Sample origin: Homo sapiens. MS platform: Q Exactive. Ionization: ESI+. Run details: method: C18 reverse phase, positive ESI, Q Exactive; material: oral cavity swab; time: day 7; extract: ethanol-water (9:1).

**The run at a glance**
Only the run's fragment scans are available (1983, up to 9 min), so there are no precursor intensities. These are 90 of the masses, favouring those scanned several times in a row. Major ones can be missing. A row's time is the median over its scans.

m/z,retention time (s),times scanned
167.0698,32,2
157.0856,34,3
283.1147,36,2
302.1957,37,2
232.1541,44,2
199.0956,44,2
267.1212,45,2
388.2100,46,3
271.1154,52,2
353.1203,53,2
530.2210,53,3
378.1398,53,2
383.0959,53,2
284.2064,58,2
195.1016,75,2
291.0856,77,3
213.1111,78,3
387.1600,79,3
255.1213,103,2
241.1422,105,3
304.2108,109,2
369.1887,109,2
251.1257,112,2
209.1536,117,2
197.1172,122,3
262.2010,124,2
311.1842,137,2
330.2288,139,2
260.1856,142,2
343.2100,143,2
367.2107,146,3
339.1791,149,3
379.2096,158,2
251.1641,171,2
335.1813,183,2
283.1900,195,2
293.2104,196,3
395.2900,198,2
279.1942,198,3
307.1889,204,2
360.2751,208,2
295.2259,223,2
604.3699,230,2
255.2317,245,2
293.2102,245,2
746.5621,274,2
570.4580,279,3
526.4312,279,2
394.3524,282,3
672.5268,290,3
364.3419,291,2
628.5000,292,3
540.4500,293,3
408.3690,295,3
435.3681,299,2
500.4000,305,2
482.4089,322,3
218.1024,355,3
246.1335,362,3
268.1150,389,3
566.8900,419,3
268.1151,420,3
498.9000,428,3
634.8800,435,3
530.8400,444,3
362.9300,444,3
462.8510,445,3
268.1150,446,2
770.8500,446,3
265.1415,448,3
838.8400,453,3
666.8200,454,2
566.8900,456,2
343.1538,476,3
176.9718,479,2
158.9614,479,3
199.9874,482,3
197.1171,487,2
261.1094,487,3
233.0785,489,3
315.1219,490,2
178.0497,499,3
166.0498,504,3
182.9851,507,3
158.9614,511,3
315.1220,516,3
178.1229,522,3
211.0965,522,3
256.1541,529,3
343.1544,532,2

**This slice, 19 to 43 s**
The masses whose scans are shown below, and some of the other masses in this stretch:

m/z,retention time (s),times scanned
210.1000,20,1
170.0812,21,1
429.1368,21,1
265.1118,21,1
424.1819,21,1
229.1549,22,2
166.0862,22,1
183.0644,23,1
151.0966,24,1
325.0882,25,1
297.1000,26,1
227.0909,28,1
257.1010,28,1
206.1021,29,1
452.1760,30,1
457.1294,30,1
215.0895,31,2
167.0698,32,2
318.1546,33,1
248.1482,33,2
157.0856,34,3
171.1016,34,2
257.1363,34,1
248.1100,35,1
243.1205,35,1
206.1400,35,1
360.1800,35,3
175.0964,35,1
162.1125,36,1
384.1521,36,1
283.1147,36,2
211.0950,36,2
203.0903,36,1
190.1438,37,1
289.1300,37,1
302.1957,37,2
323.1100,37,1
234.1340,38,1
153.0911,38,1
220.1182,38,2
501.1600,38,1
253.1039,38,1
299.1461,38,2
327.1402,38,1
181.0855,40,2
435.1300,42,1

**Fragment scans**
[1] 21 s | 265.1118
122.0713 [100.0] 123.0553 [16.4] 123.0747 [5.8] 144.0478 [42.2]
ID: Composition C12H17N4OS+; not identified further. Class: Diazines.

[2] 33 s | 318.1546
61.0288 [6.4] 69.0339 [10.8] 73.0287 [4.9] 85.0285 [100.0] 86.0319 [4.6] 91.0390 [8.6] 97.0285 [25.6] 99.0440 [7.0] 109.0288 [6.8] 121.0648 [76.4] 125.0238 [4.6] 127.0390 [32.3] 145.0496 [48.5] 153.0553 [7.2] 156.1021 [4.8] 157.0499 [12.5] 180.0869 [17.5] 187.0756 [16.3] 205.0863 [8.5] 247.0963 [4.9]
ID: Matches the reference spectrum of Salidroside. Formula C14H20O7, ion [M+NH4]+, structure OCC1OC(OCCc2ccc(O)cc2)C(O)C(O)C1O. The spectrum does not separate it from 2-[4-(2-hydroxyethyl)phenoxy]-6-(hydroxymethyl)oxane-3,4,5-triol (OCCc1ccc(OC2OC(CO)C(O)C(O)C2O)cc1). Class: Organooxygen compounds.

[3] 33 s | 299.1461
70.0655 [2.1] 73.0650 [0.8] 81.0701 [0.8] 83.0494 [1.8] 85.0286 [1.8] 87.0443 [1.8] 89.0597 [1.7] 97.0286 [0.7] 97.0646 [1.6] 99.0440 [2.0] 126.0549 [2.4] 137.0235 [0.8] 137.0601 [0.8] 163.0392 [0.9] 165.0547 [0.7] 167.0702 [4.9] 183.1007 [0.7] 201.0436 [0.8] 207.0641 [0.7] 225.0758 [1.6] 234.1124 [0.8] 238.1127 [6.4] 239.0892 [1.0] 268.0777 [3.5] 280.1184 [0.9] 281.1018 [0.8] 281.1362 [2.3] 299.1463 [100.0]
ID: Mass differences fit H2O to 281.1362. Low-mass fragments fit 89.0597 C4H9O2+, 87.0443 C4H7O2+, 85.0286 C4H5O2+, 83.0494 C5H7O+, 70.0655 C4H8N+. No formula scored well. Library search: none.

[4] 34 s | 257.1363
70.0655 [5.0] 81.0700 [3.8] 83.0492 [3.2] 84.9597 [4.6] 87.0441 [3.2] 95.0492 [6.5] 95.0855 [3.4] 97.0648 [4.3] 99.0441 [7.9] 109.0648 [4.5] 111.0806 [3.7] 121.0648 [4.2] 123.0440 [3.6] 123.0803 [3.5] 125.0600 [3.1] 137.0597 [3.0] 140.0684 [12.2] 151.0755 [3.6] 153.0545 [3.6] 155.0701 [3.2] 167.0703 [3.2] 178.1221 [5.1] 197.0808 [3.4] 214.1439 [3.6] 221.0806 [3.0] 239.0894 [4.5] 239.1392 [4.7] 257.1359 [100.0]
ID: Low-mass fragments fit 95.0855 C7H11+, 87.0441 C4H7O2+, 81.0700 C6H9+, 70.0655 C4H8N+. No formula scored well. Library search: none.

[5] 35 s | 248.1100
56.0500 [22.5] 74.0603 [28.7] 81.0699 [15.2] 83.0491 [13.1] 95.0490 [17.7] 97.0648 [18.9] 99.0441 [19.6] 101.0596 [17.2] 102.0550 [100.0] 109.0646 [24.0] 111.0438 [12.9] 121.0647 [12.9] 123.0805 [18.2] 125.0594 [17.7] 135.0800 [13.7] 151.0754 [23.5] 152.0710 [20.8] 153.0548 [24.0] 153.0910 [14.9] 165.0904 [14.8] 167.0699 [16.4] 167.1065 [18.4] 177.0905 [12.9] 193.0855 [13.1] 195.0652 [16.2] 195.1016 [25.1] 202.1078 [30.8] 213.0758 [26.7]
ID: Low-mass fragments fit 81.0699 C6H9+, 74.0603 C3H8NO+, 56.0500 C3H6N+. No formula scored well. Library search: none.

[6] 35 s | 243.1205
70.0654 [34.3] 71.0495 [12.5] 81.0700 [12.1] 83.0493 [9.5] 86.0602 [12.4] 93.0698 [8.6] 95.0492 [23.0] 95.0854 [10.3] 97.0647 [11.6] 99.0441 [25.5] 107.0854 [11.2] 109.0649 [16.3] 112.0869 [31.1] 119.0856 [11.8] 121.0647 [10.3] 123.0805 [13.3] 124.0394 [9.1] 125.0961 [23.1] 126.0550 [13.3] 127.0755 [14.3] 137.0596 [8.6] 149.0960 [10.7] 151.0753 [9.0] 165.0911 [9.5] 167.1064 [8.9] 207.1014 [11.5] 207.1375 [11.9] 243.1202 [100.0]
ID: Low-mass fragments fit 119.0856 C9H11+, 86.0602 C4H8NO+, 81.0700 C6H9+, 71.0495 C4H7O+, 70.0654 C4H8N+. No formula scored well. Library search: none.

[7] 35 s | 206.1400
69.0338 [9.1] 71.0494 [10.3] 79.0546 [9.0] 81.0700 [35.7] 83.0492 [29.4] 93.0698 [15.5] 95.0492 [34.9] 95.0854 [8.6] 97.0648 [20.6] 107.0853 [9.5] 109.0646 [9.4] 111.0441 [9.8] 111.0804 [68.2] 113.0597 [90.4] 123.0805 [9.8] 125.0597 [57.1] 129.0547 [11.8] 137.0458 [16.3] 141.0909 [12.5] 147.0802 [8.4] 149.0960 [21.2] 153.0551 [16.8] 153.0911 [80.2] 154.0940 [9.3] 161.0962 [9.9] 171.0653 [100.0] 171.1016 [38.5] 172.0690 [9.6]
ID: Best ion formula, uncertain: C9H20NO4+.

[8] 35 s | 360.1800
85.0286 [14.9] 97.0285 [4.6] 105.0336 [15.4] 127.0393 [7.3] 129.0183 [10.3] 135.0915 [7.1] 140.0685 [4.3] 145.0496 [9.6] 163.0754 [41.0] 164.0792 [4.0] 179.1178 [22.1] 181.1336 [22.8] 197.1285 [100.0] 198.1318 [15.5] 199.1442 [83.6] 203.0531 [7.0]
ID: Best ion formula, uncertain: C20H26NO5+. Much of the strong signal is not assigned to this ion.

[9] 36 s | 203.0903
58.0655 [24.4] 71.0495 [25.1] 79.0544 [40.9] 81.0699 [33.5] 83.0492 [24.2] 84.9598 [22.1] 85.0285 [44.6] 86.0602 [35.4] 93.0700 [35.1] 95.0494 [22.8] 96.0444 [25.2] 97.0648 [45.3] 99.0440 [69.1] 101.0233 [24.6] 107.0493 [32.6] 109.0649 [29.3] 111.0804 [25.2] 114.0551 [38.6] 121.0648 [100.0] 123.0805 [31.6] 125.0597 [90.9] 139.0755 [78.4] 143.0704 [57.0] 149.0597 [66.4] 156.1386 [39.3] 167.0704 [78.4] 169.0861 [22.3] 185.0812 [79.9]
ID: Composition C9H15O5+; not identified further.

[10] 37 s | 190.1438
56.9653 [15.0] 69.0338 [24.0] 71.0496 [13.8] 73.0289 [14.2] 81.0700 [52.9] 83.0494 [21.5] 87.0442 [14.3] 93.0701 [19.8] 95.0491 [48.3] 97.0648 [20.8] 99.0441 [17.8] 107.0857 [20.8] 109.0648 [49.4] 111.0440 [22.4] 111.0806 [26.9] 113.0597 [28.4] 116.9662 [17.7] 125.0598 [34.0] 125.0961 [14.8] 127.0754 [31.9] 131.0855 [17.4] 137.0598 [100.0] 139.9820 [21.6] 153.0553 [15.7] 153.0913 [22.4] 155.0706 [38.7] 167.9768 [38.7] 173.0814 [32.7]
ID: C9H20NO3+; most likely C9H16O3 as [M+NH4]+. No structure assigned.

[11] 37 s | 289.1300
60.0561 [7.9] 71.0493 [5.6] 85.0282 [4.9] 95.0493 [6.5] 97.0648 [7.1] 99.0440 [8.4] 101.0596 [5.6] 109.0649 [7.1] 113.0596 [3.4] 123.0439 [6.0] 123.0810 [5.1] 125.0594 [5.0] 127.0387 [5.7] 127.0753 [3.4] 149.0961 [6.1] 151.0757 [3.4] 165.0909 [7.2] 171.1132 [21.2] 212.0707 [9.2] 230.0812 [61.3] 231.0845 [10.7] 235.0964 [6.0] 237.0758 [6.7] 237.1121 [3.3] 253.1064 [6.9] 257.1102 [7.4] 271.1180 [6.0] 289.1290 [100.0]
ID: Best ion formula, uncertain: C14H17N4O3+. This scan alone may not settle the call.
Possible structures for C14H16N4O3 [M+H]+ (probability): Piromidic acid, CCn1cc(C(=O)O)c(=O)c2cnc(N3CCCC3)nc21: 22% | not listed: 78%

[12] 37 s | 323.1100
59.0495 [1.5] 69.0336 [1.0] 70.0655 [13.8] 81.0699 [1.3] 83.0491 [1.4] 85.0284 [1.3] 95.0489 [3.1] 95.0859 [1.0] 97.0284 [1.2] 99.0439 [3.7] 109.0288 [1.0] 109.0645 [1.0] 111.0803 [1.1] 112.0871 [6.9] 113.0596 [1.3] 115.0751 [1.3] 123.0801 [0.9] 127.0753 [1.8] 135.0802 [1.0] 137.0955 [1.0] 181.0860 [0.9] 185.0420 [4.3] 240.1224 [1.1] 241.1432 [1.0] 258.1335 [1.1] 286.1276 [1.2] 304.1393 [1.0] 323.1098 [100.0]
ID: Elutes with scan 2, and the two masses fit one molecule, C14H20O7, as [M+NH4]+ there and [M+Na]+ here. Without that clue: Low-mass fragments fit 97.0284 C5H5O2+, 85.0284 C4H5O2+, 81.0699 C6H9+, 70.0655 C4H8N+, 59.0495 C3H7O+. No formula scored well. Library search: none.

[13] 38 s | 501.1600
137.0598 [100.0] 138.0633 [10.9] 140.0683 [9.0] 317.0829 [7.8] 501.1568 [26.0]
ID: [M+Na]+ of C20H30O13; a weak lead is Kelampayoside A, COc1cc(OC2OC(COC3OCC(O)(CO)C3O)C(O)C(O)C2O)cc(OC)c1OC or something close to it.
Possible structures for C20H30O13 [M+Na]+ (probability): Kelampayoside A, COc1cc(OC2OC(COC3OCC(O)(CO)C3O)C(O)C(O)C2O)cc(OC)c1OC: 10% | COc1cc(OC2OC(COC3OCC(O)C(O)C3O)C(O)C(O)C2O)cc(OC)c1OC: 4% | not listed: 86%

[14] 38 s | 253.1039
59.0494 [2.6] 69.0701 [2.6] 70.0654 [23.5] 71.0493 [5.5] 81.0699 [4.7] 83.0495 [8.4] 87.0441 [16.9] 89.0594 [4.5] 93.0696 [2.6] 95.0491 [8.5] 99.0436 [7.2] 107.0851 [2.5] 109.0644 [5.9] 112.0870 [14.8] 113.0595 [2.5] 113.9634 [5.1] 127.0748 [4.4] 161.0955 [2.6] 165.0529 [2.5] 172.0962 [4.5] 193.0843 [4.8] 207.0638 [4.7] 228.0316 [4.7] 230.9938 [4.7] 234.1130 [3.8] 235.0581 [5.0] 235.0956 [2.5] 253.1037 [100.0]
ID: Low-mass fragments fit 89.0594 C4H9O2+, 87.0441 C4H7O2+, 83.0495 C5H7O+, 81.0699 C6H9+, 71.0493 C4H7O+. No formula scored well. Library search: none.

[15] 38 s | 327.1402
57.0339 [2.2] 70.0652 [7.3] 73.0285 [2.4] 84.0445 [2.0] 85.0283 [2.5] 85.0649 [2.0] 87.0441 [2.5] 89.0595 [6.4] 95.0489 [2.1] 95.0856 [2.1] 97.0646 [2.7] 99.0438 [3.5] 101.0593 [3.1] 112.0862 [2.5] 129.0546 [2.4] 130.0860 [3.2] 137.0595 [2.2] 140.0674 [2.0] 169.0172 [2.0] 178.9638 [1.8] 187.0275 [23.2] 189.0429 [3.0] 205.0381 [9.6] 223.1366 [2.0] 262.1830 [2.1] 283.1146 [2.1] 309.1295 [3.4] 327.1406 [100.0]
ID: Mass differences fit H2O to 309.1295. Low-mass fragments fit 112.0862 C5H10N3+, 89.0595 C4H9O2+, 87.0441 C4H7O2+, 85.0283 C4H5O2+, 70.0652 C4H8N+. No formula scored well. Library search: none.

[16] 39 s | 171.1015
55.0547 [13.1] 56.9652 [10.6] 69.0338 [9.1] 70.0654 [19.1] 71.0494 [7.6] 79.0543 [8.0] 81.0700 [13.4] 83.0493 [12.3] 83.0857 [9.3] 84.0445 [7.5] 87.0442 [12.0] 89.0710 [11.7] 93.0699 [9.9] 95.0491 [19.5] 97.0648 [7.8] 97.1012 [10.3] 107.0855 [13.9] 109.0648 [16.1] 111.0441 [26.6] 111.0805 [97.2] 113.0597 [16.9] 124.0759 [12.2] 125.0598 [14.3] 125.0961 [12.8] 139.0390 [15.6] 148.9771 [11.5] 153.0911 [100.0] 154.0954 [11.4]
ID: Mass differences fit H2O to 153.0911, C2H6O to 125.0598, C2H4O2 to 111.0805, CH2O2 + H2O to 107.0855. Low-mass fragments fit 125.0598 C7H9O2+, 111.0805 C7H11O+, 111.0441 C6H7O2+, 107.0855 C8H11+, 81.0700 C6H9+. No formula scored well. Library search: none.

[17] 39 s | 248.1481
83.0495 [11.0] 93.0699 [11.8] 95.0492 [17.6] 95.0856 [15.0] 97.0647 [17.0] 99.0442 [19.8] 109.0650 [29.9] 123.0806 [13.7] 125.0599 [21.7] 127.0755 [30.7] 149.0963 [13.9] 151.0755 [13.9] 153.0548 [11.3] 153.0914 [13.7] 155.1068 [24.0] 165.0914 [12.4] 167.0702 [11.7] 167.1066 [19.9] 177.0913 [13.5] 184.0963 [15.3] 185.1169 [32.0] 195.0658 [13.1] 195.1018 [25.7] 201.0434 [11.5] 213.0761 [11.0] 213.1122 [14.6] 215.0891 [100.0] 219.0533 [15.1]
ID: Mass differences fit H2O + NH3 to 213.1122. C11H22NO5+; most likely C11H18O5 as [M+NH4]+. No structure assigned.

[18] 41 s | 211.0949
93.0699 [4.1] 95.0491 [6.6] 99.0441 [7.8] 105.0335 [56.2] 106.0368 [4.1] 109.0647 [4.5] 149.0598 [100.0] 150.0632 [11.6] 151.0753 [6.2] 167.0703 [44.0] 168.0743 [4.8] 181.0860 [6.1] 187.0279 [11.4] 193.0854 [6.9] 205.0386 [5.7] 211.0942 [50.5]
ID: Best ion formula, uncertain: C9H16NaO4+. The call may need more than this one scan.

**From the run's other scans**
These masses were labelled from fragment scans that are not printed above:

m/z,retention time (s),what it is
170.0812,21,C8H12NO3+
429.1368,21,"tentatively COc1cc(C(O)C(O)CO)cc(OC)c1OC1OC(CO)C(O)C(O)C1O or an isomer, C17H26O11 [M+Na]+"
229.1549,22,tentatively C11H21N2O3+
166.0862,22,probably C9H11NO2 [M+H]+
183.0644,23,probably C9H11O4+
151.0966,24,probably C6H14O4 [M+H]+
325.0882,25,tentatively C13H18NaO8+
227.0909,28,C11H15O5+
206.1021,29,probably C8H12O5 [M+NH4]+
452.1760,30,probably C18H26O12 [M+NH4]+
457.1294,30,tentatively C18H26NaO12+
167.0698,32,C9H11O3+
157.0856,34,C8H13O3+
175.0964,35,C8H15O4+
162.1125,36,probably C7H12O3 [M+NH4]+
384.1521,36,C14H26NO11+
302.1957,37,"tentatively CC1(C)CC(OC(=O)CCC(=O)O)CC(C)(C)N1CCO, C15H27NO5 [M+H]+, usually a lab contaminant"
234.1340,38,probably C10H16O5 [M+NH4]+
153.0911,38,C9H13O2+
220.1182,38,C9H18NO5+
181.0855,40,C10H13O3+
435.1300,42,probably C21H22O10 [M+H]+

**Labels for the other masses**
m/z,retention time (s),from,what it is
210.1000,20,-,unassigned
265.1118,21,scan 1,C12H17N4OS+
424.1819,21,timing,probably [M+NH4]+ of the molecule that gives 429.1368 (C17H26O11)
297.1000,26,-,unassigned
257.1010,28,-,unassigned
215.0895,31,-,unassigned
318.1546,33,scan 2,"putatively Salidroside or an isomer, C14H20O7 [M+NH4]+"
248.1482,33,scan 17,probably C11H18O5 [M+NH4]+
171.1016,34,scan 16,unassigned
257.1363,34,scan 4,unassigned
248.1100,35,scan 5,unassigned
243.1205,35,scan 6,unassigned
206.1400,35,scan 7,tentatively C9H20NO4+
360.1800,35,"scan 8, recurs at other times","tentatively C20H26NO5+ (the spectrum may be mixed) (perhaps background, or a peak's tail)"
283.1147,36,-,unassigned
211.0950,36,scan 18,tentatively C9H16NaO4+
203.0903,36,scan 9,C9H15O5+
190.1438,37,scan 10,probably C9H16O3 [M+NH4]+
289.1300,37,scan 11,tentatively C14H17N4O3+
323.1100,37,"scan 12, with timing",probably [M+Na]+ of the molecule that gives 318.1546 (putatively Salidroside or an isomer)
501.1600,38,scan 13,"tentatively Kelampayoside A or an isomer, C20H30O13 [M+Na]+"
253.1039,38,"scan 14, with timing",probably [M+Na]+ of the molecule that gives 248.1482 (C11H18O5)
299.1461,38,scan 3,unassigned
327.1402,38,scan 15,unassigned

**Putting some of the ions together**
- At 21 s, 2 masses probably come from one molecule, tentatively COc1cc(C(O)C(O)CO)cc(OC)c1OC1OC(CO)C(O)C(O)C1O or an isomer (C17H26O11): 429.1368 [M+Na]+ and 424.1819 [M+NH4]+.
- At 33 s, 2 masses probably come from one molecule, putatively Salidroside or an isomer (C14H20O7): 318.1546 [M+NH4]+ and 323.1100 [M+Na]+.
- At 33 s, 2 masses probably come from one molecule, C11H18O5: 248.1482 [M+NH4]+ and 253.1039 [M+Na]+.